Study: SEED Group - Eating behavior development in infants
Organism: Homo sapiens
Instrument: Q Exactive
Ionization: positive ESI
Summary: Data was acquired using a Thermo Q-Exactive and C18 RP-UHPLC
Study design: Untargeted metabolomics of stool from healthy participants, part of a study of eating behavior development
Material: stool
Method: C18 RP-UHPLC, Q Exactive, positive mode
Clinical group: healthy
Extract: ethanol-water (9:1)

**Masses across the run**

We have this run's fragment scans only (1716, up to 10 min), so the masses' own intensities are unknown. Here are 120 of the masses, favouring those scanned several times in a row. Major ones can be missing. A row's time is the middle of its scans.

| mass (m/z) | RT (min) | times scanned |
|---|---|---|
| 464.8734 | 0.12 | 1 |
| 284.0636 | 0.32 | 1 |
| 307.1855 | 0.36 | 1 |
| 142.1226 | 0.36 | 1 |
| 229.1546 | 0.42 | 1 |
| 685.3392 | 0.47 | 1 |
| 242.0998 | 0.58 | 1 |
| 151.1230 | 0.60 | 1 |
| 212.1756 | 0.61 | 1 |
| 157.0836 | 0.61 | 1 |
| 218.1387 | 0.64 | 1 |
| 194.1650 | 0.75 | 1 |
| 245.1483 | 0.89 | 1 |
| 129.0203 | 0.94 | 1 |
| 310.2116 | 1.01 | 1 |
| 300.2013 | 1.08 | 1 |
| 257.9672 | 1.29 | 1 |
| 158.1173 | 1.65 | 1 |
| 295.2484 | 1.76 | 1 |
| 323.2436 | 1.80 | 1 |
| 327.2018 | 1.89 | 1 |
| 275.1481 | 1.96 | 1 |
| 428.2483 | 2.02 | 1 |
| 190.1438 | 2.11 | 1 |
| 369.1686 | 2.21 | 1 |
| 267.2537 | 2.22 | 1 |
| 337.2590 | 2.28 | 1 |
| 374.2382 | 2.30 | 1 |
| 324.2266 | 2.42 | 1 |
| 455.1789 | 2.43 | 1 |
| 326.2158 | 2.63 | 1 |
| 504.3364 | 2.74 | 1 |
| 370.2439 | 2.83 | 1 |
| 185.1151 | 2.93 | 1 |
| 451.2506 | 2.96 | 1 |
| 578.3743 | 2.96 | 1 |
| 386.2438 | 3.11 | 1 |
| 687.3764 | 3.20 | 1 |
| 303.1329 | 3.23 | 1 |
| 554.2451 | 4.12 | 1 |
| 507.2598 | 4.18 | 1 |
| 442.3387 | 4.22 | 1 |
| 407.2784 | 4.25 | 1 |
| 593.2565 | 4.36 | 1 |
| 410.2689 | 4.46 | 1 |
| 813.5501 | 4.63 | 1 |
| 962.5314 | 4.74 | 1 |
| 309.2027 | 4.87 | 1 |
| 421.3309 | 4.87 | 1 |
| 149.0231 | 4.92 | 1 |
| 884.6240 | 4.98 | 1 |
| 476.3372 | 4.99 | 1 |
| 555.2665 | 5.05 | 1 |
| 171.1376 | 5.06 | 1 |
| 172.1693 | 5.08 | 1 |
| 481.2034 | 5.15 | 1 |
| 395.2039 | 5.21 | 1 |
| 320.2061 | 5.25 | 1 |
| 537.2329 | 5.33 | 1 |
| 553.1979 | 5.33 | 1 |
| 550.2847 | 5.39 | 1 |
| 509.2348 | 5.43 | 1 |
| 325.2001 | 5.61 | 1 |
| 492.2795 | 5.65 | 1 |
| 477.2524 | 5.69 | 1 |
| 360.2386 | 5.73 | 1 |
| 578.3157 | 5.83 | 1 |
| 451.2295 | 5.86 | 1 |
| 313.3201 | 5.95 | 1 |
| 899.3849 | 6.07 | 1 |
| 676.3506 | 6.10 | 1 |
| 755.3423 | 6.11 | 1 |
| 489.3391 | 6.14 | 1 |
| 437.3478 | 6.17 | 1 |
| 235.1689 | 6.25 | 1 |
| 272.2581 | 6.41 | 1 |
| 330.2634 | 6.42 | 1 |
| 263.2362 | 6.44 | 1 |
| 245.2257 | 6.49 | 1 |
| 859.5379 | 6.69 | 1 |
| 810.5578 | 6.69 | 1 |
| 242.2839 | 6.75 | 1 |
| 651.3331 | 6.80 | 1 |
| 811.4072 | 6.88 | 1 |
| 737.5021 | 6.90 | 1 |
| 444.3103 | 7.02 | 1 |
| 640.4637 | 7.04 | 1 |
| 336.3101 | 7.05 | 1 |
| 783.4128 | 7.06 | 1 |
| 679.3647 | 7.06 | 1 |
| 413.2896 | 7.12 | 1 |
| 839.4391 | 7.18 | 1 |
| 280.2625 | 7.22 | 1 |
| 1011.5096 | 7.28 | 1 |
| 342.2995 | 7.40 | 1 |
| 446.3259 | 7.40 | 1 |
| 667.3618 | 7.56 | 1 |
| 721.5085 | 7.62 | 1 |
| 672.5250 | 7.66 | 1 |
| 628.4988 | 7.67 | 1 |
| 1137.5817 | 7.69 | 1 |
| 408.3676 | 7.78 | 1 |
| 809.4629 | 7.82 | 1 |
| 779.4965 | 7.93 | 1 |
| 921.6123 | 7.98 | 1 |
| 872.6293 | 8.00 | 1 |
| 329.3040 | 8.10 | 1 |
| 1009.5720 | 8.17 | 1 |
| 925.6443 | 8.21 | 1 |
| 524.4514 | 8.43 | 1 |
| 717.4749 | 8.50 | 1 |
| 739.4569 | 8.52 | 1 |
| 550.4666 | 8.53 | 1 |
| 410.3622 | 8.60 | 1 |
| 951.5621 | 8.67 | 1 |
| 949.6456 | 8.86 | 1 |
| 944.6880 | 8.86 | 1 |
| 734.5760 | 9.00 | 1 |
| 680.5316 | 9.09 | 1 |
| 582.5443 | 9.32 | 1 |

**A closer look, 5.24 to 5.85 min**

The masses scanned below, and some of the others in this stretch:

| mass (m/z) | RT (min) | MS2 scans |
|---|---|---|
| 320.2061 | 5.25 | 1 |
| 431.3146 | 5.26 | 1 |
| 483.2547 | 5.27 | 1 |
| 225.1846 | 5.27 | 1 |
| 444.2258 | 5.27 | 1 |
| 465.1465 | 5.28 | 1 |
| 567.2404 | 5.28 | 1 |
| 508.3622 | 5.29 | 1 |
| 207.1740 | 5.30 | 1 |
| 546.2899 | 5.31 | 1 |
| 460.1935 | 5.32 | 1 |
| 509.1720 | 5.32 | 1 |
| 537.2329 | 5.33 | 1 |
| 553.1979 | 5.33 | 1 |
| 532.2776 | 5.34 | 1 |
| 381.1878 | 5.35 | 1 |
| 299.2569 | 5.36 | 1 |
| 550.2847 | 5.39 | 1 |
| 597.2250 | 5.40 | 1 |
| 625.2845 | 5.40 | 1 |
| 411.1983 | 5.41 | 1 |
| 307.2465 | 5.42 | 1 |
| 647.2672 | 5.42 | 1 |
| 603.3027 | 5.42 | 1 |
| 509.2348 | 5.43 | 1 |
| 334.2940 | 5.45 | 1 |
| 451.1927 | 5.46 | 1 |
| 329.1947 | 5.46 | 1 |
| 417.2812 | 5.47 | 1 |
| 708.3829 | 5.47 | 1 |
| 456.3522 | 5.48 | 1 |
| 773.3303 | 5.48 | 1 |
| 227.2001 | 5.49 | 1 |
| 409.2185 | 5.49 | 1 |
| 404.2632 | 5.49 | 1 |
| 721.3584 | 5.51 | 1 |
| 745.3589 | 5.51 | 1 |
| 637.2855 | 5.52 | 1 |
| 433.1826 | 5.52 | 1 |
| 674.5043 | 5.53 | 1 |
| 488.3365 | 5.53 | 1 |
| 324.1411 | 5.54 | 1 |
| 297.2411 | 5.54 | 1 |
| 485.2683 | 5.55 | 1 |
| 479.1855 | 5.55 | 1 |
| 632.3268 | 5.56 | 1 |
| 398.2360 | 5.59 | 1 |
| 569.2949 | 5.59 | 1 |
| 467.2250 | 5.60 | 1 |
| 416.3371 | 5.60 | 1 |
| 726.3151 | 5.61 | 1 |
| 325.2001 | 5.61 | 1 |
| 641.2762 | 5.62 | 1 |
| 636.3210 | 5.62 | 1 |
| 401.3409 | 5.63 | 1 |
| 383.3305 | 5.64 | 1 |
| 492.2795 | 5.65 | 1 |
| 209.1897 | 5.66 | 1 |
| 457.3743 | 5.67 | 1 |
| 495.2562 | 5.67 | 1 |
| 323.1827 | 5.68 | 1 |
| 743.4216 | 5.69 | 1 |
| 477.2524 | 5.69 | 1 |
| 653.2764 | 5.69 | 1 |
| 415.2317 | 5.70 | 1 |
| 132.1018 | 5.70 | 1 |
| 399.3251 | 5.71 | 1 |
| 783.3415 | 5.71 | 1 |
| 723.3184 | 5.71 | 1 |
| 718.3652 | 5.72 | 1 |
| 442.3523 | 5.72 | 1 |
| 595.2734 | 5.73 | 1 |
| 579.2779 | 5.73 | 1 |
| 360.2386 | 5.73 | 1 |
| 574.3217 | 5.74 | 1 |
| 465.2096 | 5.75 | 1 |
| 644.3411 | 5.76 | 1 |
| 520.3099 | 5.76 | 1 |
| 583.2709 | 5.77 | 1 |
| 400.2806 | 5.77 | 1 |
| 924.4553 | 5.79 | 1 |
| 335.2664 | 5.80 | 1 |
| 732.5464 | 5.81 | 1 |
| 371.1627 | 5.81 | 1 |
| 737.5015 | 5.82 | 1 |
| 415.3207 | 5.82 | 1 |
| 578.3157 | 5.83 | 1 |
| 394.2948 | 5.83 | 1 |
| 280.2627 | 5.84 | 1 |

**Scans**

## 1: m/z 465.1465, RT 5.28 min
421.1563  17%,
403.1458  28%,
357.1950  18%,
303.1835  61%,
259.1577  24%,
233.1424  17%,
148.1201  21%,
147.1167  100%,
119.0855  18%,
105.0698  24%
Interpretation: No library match. Tentative formulas, best first: C17H29N4O7S2+, score 0.09. Losses from the precursor: CO2 to 421.1563. Small ions: 147.1167 C11H15+, 119.0855 C9H11+, 105.0698 C8H9+.

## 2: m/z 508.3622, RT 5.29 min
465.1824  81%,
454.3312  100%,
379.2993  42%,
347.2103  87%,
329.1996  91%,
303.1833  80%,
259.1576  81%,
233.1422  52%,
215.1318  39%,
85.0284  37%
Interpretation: Ion formula probably C29H50NO6+.
Peaks:
  454.3312: C29H44NO3+ loss of 3 H2O
  379.2993: C27H39O+
  347.2103: C20H29NO4+•
  303.1833: C18H25NO3+•
  259.1576: C16H21NO2+•
  85.0284: C4H5O2+

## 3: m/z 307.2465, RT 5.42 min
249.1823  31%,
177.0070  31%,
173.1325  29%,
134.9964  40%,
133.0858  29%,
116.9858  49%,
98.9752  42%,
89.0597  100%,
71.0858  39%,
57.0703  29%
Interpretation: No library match. No formula scored well. Small ions: 89.0597 C4H9O2+, 71.0858 C5H11+, 57.0703 C4H9+.

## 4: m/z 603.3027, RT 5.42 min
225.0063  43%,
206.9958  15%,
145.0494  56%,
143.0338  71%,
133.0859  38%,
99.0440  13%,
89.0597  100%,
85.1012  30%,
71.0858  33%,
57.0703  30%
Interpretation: Ion C26H51O13S+, likely [M+H]+ of C26H50O13S; structure open.
Peaks:
  225.0063: C6H9O7S+
  206.9958: C6H7O6S+
  145.0494: C6H9O4+
  143.0338: C6H7O4+
  99.0440: C5H7O2+
  89.0597: C4H9O2+
  85.1012: C6H13+
  71.0858: C5H11+
  57.0703: C4H9+

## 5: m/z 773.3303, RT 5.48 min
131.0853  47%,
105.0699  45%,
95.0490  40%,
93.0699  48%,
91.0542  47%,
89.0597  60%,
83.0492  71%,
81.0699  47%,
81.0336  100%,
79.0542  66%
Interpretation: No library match. No formula scored well. Small ions: 131.0853 C10H11+, 105.0699 C8H9+, 93.0699 C7H9+, 91.0542 C7H7+, 89.0597 C4H9O2+, 83.0492 C5H7O+, 81.0699 C6H9+, 81.0336 C5H5O+, 79.0542 C6H7+.

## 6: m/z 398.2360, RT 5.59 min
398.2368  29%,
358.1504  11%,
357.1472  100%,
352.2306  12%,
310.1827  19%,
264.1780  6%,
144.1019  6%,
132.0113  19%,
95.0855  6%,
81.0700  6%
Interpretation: Ion formula probably C21H36NO4S+. Some main peaks are unassigned, so the spectrum may be mixed.

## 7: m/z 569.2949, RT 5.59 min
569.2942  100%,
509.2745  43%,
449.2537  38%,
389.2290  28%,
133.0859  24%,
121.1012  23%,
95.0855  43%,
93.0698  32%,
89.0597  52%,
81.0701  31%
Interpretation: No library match. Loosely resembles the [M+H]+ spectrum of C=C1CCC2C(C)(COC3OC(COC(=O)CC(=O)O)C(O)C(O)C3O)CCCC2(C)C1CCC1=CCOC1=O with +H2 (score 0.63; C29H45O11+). No formula scored well. Losses from the precursor: C2H4O2 to 509.2745. Small ions: 95.0855 C7H11+, 93.0698 C7H9+, 89.0597 C4H9O2+, 81.0701 C6H9+.

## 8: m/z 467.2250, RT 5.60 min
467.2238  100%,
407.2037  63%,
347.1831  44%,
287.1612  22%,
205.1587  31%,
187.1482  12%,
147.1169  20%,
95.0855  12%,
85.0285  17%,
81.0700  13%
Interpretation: Ion C22H36NaO9+, likely [M+Na]+ of C22H36O9; structure open.
Peaks:
  467.2238: C22H36NaO9+ (precursor)
  407.2037: C20H32NaO7+ loss of C2H4O2
  347.1831: C18H28NaO5+
  287.1612: C16H24NaO3+
  205.1587: C14H21O+
  187.1482: C14H19+
  147.1169: C11H15+
  95.0855: C7H11+
  85.0285: C4H5O2+
  81.0700: C6H9+

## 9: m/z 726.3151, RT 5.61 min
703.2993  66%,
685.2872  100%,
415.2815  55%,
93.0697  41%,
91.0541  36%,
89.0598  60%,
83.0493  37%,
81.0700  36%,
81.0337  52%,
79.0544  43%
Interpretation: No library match. No formula scored well. Small ions: 93.0697 C7H9+, 91.0541 C7H7+, 89.0598 C4H9O2+, 83.0493 C5H7O+, 81.0700 C6H9+, 81.0337 C5H5O+, 79.0544 C6H7+.

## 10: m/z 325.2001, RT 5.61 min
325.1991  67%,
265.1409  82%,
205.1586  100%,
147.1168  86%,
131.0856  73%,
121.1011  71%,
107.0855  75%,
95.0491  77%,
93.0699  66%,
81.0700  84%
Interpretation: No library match. No formula scored well. Small ions: 147.1168 C11H15+, 131.0856 C10H11+, 107.0855 C8H11+, 95.0491 C6H7O+, 93.0699 C7H9+, 81.0700 C6H9+.

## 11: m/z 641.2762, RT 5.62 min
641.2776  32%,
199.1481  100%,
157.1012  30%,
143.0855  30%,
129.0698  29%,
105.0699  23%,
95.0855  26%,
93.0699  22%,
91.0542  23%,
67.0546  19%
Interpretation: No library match. Tentative formulas, best first: C26H45N2O16+, score 0.36; C31H45O14+, score 0.16. Small ions: 157.1012 C12H13+, 143.0855 C11H11+, 129.0698 C10H9+, 105.0699 C8H9+, 95.0855 C7H11+, 93.0699 C7H9+, 91.0542 C7H7+, 67.0546 C5H7+.

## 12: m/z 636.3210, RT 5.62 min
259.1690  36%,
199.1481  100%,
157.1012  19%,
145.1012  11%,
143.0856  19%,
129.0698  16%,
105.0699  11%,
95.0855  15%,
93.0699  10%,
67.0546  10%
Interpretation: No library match. Tentative formulas, best first: C29H50NO14+, score 0.67. The first would be C29H46O14 as [M+NH4]+. Under C29H50NO14+: fragments: 259.1690 C17H23O2+, 199.1481 C15H19+, 157.1012 C12H13+, 145.1012 C11H13+, 143.0856 C11H11+, 129.0698 C10H9+, 105.0699 C8H9+, 95.0855 C7H11+, 93.0699 C7H9+, 67.0546 C5H7+.

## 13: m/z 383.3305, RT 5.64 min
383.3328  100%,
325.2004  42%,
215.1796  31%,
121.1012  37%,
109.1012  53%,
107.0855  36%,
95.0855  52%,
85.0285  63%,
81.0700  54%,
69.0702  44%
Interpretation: Ion formula C27H43O+; adduct and structure open.
Peaks:
  383.3328: C27H43O+ (precursor)
  215.1796: C16H23+
  109.1012: C8H13+
  107.0855: C8H11+
  95.0855: C7H11+
  81.0700: C6H9+
  69.0702: C5H9+

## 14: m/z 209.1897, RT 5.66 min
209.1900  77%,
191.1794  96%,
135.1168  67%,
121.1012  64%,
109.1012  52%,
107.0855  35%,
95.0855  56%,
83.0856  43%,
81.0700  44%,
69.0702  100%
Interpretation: Ion C14H25O+, likely [M+H-H2O]+ of C14H26O2; structure open. Likely class: Fatty Acyls.
Peaks:
  209.1900: C14H25O+ (precursor)
  191.1794: C14H23+ loss of H2O
  135.1168: C10H15+ loss of C4H10O
  109.1012: C8H13+
  107.0855: C8H11+
  95.0855: C7H11+
  83.0856: C6H11+
  81.0700: C6H9+
  69.0702: C5H9+

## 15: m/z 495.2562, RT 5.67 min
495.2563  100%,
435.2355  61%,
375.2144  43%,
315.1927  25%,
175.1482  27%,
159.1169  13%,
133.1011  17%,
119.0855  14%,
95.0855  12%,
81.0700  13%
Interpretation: Ion C24H40NaO9+, likely [M+Na]+ of C24H40O9; structure open.
Peaks:
  495.2563: C24H40NaO9+ (precursor)
  435.2355: C22H36NaO7+ loss of C2H4O2
  375.2144: C20H32NaO5+
  315.1927: C18H28NaO3+
  175.1482: C13H19+
  159.1169: C12H15+
  119.0855: C9H11+
  95.0855: C7H11+
  81.0700: C6H9+

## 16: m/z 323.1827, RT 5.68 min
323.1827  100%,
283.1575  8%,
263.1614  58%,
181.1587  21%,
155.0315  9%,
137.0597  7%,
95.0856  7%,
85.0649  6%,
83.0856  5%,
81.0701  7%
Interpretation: Ion C16H28NaO5+, likely [M+Na]+ of C16H28O5; structure open.
Peaks:
  323.1827: C16H28NaO5+ (precursor)
  263.1614: C14H24NaO3+ loss of C2H4O2
  181.1587: C12H21O+
  155.0315: C5H8NaO4+
  137.0597: C8H9O2+
  95.0856: C7H11+
  85.0649: C5H9O+
  83.0856: C6H11+
  81.0701: C6H9+

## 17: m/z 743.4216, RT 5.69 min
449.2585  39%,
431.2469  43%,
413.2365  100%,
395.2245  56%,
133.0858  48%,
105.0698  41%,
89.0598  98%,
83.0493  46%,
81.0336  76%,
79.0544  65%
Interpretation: Ion C36H64NaO14+, likely [2M+Na]+ of C18H32O7; structure open. This ion alone may not settle the call.
Peaks:
  431.2469: C18H39O11+
  413.2365: C18H37O10+
  105.0698: C8H9+
  89.0598: C4H9O2+
  83.0493: C5H7O+
  81.0336: C5H5O+
  79.0544: C6H7+

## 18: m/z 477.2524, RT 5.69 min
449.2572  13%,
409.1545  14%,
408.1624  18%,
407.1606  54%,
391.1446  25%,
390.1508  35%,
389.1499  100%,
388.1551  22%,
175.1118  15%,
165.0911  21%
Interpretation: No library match. No formula scored well. Losses from the precursor: CO to 449.2572.

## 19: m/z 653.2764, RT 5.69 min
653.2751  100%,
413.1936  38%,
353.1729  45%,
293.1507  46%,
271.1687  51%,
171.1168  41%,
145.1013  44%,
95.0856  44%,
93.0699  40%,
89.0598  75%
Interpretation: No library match. Tentative formulas, best first: C27H45N2O16+, score 0.28; C25H50O17P+, score 0.20; C30H46NaO14+, score 0.08. Small ions: 171.1168 C13H15+, 145.1013 C11H13+, 95.0856 C7H11+, 93.0699 C7H9+, 89.0598 C4H9O2+.

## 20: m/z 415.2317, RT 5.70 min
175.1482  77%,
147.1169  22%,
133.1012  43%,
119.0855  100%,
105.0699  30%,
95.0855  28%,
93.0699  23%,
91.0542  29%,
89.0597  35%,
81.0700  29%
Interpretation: Ion C21H35O8+, likely [M+H]+ of C21H34O8; structure open.
Candidates for C21H34O8 [M+H]+, with the chance of each:
  CC(=O)OC(C)C=CC1=C(C)CC(OC2OC(CO)C(O)C(O)C2O)CC1(C)C (in silico): 0.11
  not listed: 0.89
Peaks:
  175.1482: C13H19+
  147.1169: C11H15+
  119.0855: C9H11+
  105.0699: C8H9+
  95.0855: C7H11+
  93.0699: C7H9+
  91.0542: C7H7+
  89.0597: C4H9O2+
  81.0700: C6H9+

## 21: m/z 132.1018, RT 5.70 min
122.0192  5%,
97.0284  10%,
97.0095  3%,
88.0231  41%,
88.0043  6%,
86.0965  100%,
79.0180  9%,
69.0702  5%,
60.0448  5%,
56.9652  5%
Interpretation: [M+H]+ of C6H13NO2; a weak lead is Leucine, CC(C)CC(N)C(=O)O or something close to it. Likely class: Carboxylic acids and derivatives.
Peaks:
  86.0965: C5H12N+ loss of CH2O2
  69.0702: C5H9+ loss of CH5NO2
  60.0448: C2H6NO+ loss of C4H8O

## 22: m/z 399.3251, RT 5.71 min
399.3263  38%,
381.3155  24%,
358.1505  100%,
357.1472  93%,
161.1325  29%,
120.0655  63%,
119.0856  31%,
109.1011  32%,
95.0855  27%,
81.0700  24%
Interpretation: Ion formula C27H43O2+; adduct and structure open. Likely class: Steroids and steroid derivatives.
Peaks:
  399.3263: C27H43O2+ (precursor)
  381.3155: C27H41O+ loss of H2O
  161.1325: C12H17+
  119.0856: C9H11+
  109.1011: C8H13+
  95.0855: C7H11+
  81.0700: C6H9+

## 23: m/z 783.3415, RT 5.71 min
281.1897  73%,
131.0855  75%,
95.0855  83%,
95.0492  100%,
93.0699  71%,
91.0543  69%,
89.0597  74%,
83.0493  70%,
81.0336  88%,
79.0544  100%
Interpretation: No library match. No formula scored well. Small ions: 131.0855 C10H11+, 95.0855 C7H11+, 95.0492 C6H7O+, 93.0699 C7H9+, 91.0543 C7H7+, 89.0597 C4H9O2+, 83.0493 C5H7O+, 81.0336 C5H5O+, 79.0544 C6H7+.

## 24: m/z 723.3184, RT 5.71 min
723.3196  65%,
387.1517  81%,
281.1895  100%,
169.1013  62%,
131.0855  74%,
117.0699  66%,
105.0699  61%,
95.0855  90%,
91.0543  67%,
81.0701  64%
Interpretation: Ion C34H52NaO15+, likely [M+Na]+ of C34H52O15; structure open. This ion alone may not settle the call.
Peaks:
  723.3196: C34H52NaO15+ (precursor)
  281.1895: C20H25O+
  169.1013: C13H13+
  131.0855: C10H11+
  117.0699: C9H9+
  105.0699: C8H9+
  95.0855: C7H11+
  91.0543: C7H7+
  81.0701: C6H9+

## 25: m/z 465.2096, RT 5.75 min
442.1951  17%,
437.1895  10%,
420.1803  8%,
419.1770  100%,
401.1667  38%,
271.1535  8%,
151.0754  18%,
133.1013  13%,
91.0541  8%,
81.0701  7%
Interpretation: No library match. No formula scored well. Small ions: 91.0541 C7H7+, 81.0701 C6H9+.

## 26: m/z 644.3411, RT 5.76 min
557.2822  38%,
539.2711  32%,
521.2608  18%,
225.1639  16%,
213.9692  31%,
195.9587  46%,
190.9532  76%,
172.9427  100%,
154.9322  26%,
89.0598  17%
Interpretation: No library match. No formula scored well. Small ions: 89.0598 C4H9O2+.

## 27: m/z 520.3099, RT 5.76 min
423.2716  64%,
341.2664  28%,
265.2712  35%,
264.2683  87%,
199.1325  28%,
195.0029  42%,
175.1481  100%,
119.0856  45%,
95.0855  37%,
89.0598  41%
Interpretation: Ion formula probably C23H47NNaO10+. This ion alone may not settle the call.
Peaks:
  341.2664: C18H38NaO4+
  264.2683: C18H34N+
  199.1325: C11H19O3+
  175.1481: C13H19+
  119.0856: C9H11+
  95.0855: C7H11+
  89.0598: C4H9O2+

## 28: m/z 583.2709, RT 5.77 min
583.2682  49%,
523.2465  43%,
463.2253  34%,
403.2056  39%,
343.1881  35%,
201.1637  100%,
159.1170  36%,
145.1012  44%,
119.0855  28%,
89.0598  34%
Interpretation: Ion C27H44NaO12+, likely [M+Na]+ of C27H44O12; structure open. This ion alone may not settle the call.
Peaks:
  583.2682: C27H44NaO12+ (precursor)
  343.1881: C19H28NaO4+
  201.1637: C15H21+
  159.1170: C12H15+
  145.1012: C11H13+
  119.0855: C9H11+
  89.0598: C4H9O2+

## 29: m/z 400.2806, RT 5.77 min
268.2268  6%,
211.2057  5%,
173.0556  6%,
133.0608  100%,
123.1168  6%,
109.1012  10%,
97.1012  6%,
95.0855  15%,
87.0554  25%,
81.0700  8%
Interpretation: [M+H]+ of C20H37N3O5; a weak lead is CCCCCCCCCCCCCC(=O)NCC(=O)NC(CC(N)=O)C(=O)O or something close to it. Likely class: Carboxylic acids and derivatives.
Peaks:
  268.2268: C16H30NO2+
  211.2057: C14H27O+
  173.0556: C6H9N2O4+
  133.0608: C4H9N2O3+
  123.1168: C9H15+
  109.1012: C8H13+
  97.1012: C7H13+
  95.0855: C7H11+
  87.0554: C3H7N2O+
  81.0700: C6H9+

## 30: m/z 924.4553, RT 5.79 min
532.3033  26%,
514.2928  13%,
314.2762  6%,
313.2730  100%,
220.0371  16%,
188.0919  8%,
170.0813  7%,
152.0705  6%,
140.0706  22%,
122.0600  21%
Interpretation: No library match. No formula scored well. Small ions: 170.0813 C8H12NO3+, 152.0705 C8H10NO2+, 140.0706 C7H10NO2+, 122.0600 C7H8NO+.

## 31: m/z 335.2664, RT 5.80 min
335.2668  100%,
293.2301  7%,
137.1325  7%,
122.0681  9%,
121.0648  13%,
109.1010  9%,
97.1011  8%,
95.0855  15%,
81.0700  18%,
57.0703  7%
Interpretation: Ion C18H36N2NaO2+, likely [M+Na]+ of C18H36N2O2; structure open. Likely class: Carboximidic acids and derivatives. This ion alone may not settle the call.
Peaks:
  335.2668: C18H36N2NaO2+ (precursor)
  137.1325: C10H17+
  121.0648: C8H9O+
  109.1010: C8H13+
  97.1011: C7H13+
  95.0855: C7H11+
  81.0700: C6H9+
  57.0703: C4H9+

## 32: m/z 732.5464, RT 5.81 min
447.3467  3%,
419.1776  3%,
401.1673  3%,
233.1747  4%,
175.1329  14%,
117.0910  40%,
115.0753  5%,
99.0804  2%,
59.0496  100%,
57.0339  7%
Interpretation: PPG (12), CC(O)COC(C)COC(C)COC(C)COC(C)COC(C)COC(C)COC(C)COC(C)COC(C)COC(C)COC(C)CO; C36H74O13, [M+NH4]+. No standard was run. Likely class: Organooxygen compounds.
Candidates for C36H74O13 [M+NH4]+, with the chance of each:
  PPG (12), CC(O)COC(C)COC(C)COC(C)COC(C)COC(C)COC(C)COC(C)COC(C)COC(C)COC(C)COC(C)CO: 0.95
  not listed: 0.05
Peaks:
  175.1329: C9H19O3+
  117.0910: C6H13O2+
  115.0753: C6H11O2+
  59.0496: C3H7O+
  57.0339: C3H5O+

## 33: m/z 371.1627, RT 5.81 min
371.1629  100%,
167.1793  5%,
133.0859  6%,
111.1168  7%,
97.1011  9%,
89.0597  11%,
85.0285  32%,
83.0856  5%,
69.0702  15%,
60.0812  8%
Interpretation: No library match. Tentative formulas, best first: C17H27N2O5S+, score 0.30. Small ions: 167.1793 C12H23+, 111.1168 C8H15+, 97.1011 C7H13+, 89.0597 C4H9O2+, 85.0285 C4H5O2+, 83.0856 C6H11+, 69.0702 C5H9+, 60.0812 C3H10N+.

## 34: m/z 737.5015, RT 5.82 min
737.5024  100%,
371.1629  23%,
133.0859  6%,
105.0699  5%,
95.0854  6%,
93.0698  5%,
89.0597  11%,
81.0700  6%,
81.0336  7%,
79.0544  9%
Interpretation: Comes out with scan 32, and together they fit one molecule, C36H74O13, as [M+NH4]+ there and [M+Na]+ here. So this ion is probably C36H74NaO13+.
Peaks:
  737.5024: C36H74NaO13+ (precursor)
  105.0699: C8H9+
  95.0854: C7H11+
  93.0698: C7H9+
  89.0597: C4H9O2+
  81.0700: C6H9+
  81.0336: C5H5O+
  79.0544: C6H7+

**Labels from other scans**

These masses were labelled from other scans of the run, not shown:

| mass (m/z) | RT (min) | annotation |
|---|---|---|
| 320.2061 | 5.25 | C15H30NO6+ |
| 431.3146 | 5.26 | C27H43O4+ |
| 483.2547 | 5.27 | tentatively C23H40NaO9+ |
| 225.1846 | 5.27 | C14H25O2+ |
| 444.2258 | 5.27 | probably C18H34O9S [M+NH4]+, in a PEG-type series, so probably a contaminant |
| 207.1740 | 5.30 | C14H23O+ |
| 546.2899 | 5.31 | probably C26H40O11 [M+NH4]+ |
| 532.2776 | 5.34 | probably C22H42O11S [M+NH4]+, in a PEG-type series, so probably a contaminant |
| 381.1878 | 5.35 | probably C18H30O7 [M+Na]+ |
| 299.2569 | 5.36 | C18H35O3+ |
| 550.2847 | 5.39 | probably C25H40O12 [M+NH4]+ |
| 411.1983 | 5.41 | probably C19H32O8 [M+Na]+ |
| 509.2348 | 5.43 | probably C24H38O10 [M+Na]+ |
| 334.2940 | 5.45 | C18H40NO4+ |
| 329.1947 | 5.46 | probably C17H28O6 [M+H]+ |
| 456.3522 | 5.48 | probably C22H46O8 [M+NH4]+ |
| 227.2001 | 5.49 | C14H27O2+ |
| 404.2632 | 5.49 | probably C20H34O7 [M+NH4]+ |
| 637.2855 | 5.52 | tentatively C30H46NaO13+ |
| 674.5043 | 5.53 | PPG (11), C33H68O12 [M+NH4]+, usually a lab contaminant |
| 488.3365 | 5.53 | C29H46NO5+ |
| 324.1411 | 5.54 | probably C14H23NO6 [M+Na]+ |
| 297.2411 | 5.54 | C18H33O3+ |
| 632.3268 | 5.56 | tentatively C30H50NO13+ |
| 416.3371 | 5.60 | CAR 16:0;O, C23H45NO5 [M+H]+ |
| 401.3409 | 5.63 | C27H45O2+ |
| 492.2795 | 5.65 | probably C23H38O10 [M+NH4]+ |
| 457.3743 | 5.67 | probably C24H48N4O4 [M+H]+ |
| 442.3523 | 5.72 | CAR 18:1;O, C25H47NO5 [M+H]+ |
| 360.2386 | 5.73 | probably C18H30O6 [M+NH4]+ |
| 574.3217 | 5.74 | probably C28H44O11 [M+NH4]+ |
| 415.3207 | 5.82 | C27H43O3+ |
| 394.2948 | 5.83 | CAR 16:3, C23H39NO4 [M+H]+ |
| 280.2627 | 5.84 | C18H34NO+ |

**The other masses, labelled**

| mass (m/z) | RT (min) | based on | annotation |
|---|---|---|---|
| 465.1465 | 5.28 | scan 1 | unknown |
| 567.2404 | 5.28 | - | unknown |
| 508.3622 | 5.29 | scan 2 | tentatively C29H50NO6+ |
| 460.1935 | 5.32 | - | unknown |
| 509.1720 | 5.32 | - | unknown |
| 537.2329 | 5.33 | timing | probably [M+Na]+ of the molecule that gives 532.2776 (C22H42O11S), in a PEG-type series, so probably a contaminant |
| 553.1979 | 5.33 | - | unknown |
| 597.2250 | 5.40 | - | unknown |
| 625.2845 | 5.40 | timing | probably [M+Na]+ of the molecule that gives 603.3027 (C26H50O13S) |
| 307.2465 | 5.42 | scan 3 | unknown |
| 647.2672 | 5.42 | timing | probably [M+2Na-H]+ of the molecule that gives 603.3027 (C26H50O13S) |
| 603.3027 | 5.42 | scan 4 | probably C26H50O13S [M+H]+ |
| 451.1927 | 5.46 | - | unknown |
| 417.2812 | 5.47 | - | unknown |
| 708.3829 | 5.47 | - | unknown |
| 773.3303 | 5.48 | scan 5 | unknown |
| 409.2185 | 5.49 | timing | probably [M+Na]+ of the molecule that gives 404.2632 (C20H34O7) |
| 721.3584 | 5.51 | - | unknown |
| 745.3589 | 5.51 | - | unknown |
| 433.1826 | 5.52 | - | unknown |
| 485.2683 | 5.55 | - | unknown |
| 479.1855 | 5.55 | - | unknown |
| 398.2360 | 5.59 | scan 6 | tentatively C21H36NO4S+ (the spectrum may be mixed) |
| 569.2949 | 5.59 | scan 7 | unknown |
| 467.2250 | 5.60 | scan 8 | probably C22H36O9 [M+Na]+ |
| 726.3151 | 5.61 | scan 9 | unknown |
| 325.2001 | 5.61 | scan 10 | unknown |
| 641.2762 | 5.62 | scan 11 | unknown |
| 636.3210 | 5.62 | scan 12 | unknown |
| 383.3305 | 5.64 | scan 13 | C27H43O+ |
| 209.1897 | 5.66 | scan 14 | probably C14H26O2 [M+H-H2O]+ |
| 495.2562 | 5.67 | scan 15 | probably C24H40O9 [M+Na]+ |
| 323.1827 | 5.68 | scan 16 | probably C16H28O5 [M+Na]+ |
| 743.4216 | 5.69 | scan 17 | probably C18H32O7 [2M+Na]+ |
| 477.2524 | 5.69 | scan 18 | unknown |
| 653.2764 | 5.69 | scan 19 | unknown |
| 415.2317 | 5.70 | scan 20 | probably C21H34O8 [M+H]+ |
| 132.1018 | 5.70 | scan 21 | tentatively Leucine or an isomer, C6H13NO2 [M+H]+ |
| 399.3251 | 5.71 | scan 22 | C27H43O2+ |
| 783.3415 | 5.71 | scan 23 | unknown |
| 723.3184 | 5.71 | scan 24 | probably C34H52O15 [M+Na]+ |
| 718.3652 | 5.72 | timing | probably [M+NH4]+ of the molecule that gives 723.3184 (C34H52O15) |
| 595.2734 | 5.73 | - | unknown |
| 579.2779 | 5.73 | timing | probably [M+Na]+ of the molecule that gives 574.3217 (C28H44O11) |
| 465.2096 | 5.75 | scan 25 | unknown |
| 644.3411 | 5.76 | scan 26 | unknown |
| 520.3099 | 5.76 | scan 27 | tentatively C23H47NNaO10+ |
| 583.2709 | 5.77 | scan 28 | probably C27H44O12 [M+Na]+ |
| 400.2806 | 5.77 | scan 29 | tentatively CCCCCCCCCCCCCC(=O)NCC(=O)NC(CC(N)=O)C(=O)O or an isomer, C20H37N3O5 [M+H]+ |
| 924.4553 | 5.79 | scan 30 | unknown |
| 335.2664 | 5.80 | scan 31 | probably C18H36N2O2 [M+Na]+ |
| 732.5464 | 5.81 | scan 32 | PPG (12), C36H74O13 [M+NH4]+, usually a lab contaminant |
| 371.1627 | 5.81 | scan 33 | unknown |
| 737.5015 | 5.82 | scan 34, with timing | probably [M+Na]+ of the molecule that gives 732.5464 (PPG (12)), usually a lab contaminant |
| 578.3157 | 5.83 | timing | probably [M+NH4]+ of the molecule that gives 583.2709 (C27H44O12) |

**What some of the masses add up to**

- At 5.34 min, 2 masses probably come from one molecule, C22H42O11S, in a PEG-type series, so probably a contaminant: 532.2776 [M+NH4]+ and 537.2329 [M+Na]+.
- At 5.42 min, 3 masses probably come from one molecule, C26H50O13S: 603.3027 [M+H]+, 625.2845 [M+Na]+ and 647.2672 [M+2Na-H]+.
- At 5.49 min, 2 masses probably come from one molecule, C20H34O7: 404.2632 [M+NH4]+ and 409.2185 [M+Na]+.
- At 5.71 min, 2 masses probably come from one molecule, C34H52O15: 723.3184 [M+Na]+ and 718.3652 [M+NH4]+.
- At 5.74 min, 2 masses probably come from one molecule, C28H44O11: 574.3217 [M+NH4]+ and 579.2779 [M+Na]+.
- At 5.77 min, 2 masses probably come from one molecule, C27H44O12: 583.2709 [M+Na]+ and 578.3157 [M+NH4]+.
- At 5.81 min, 2 masses probably come from one molecule, PPG (12) (C36H74O13), usually a lab contaminant: 732.5464 [M+NH4]+ and 737.5015 [M+Na]+.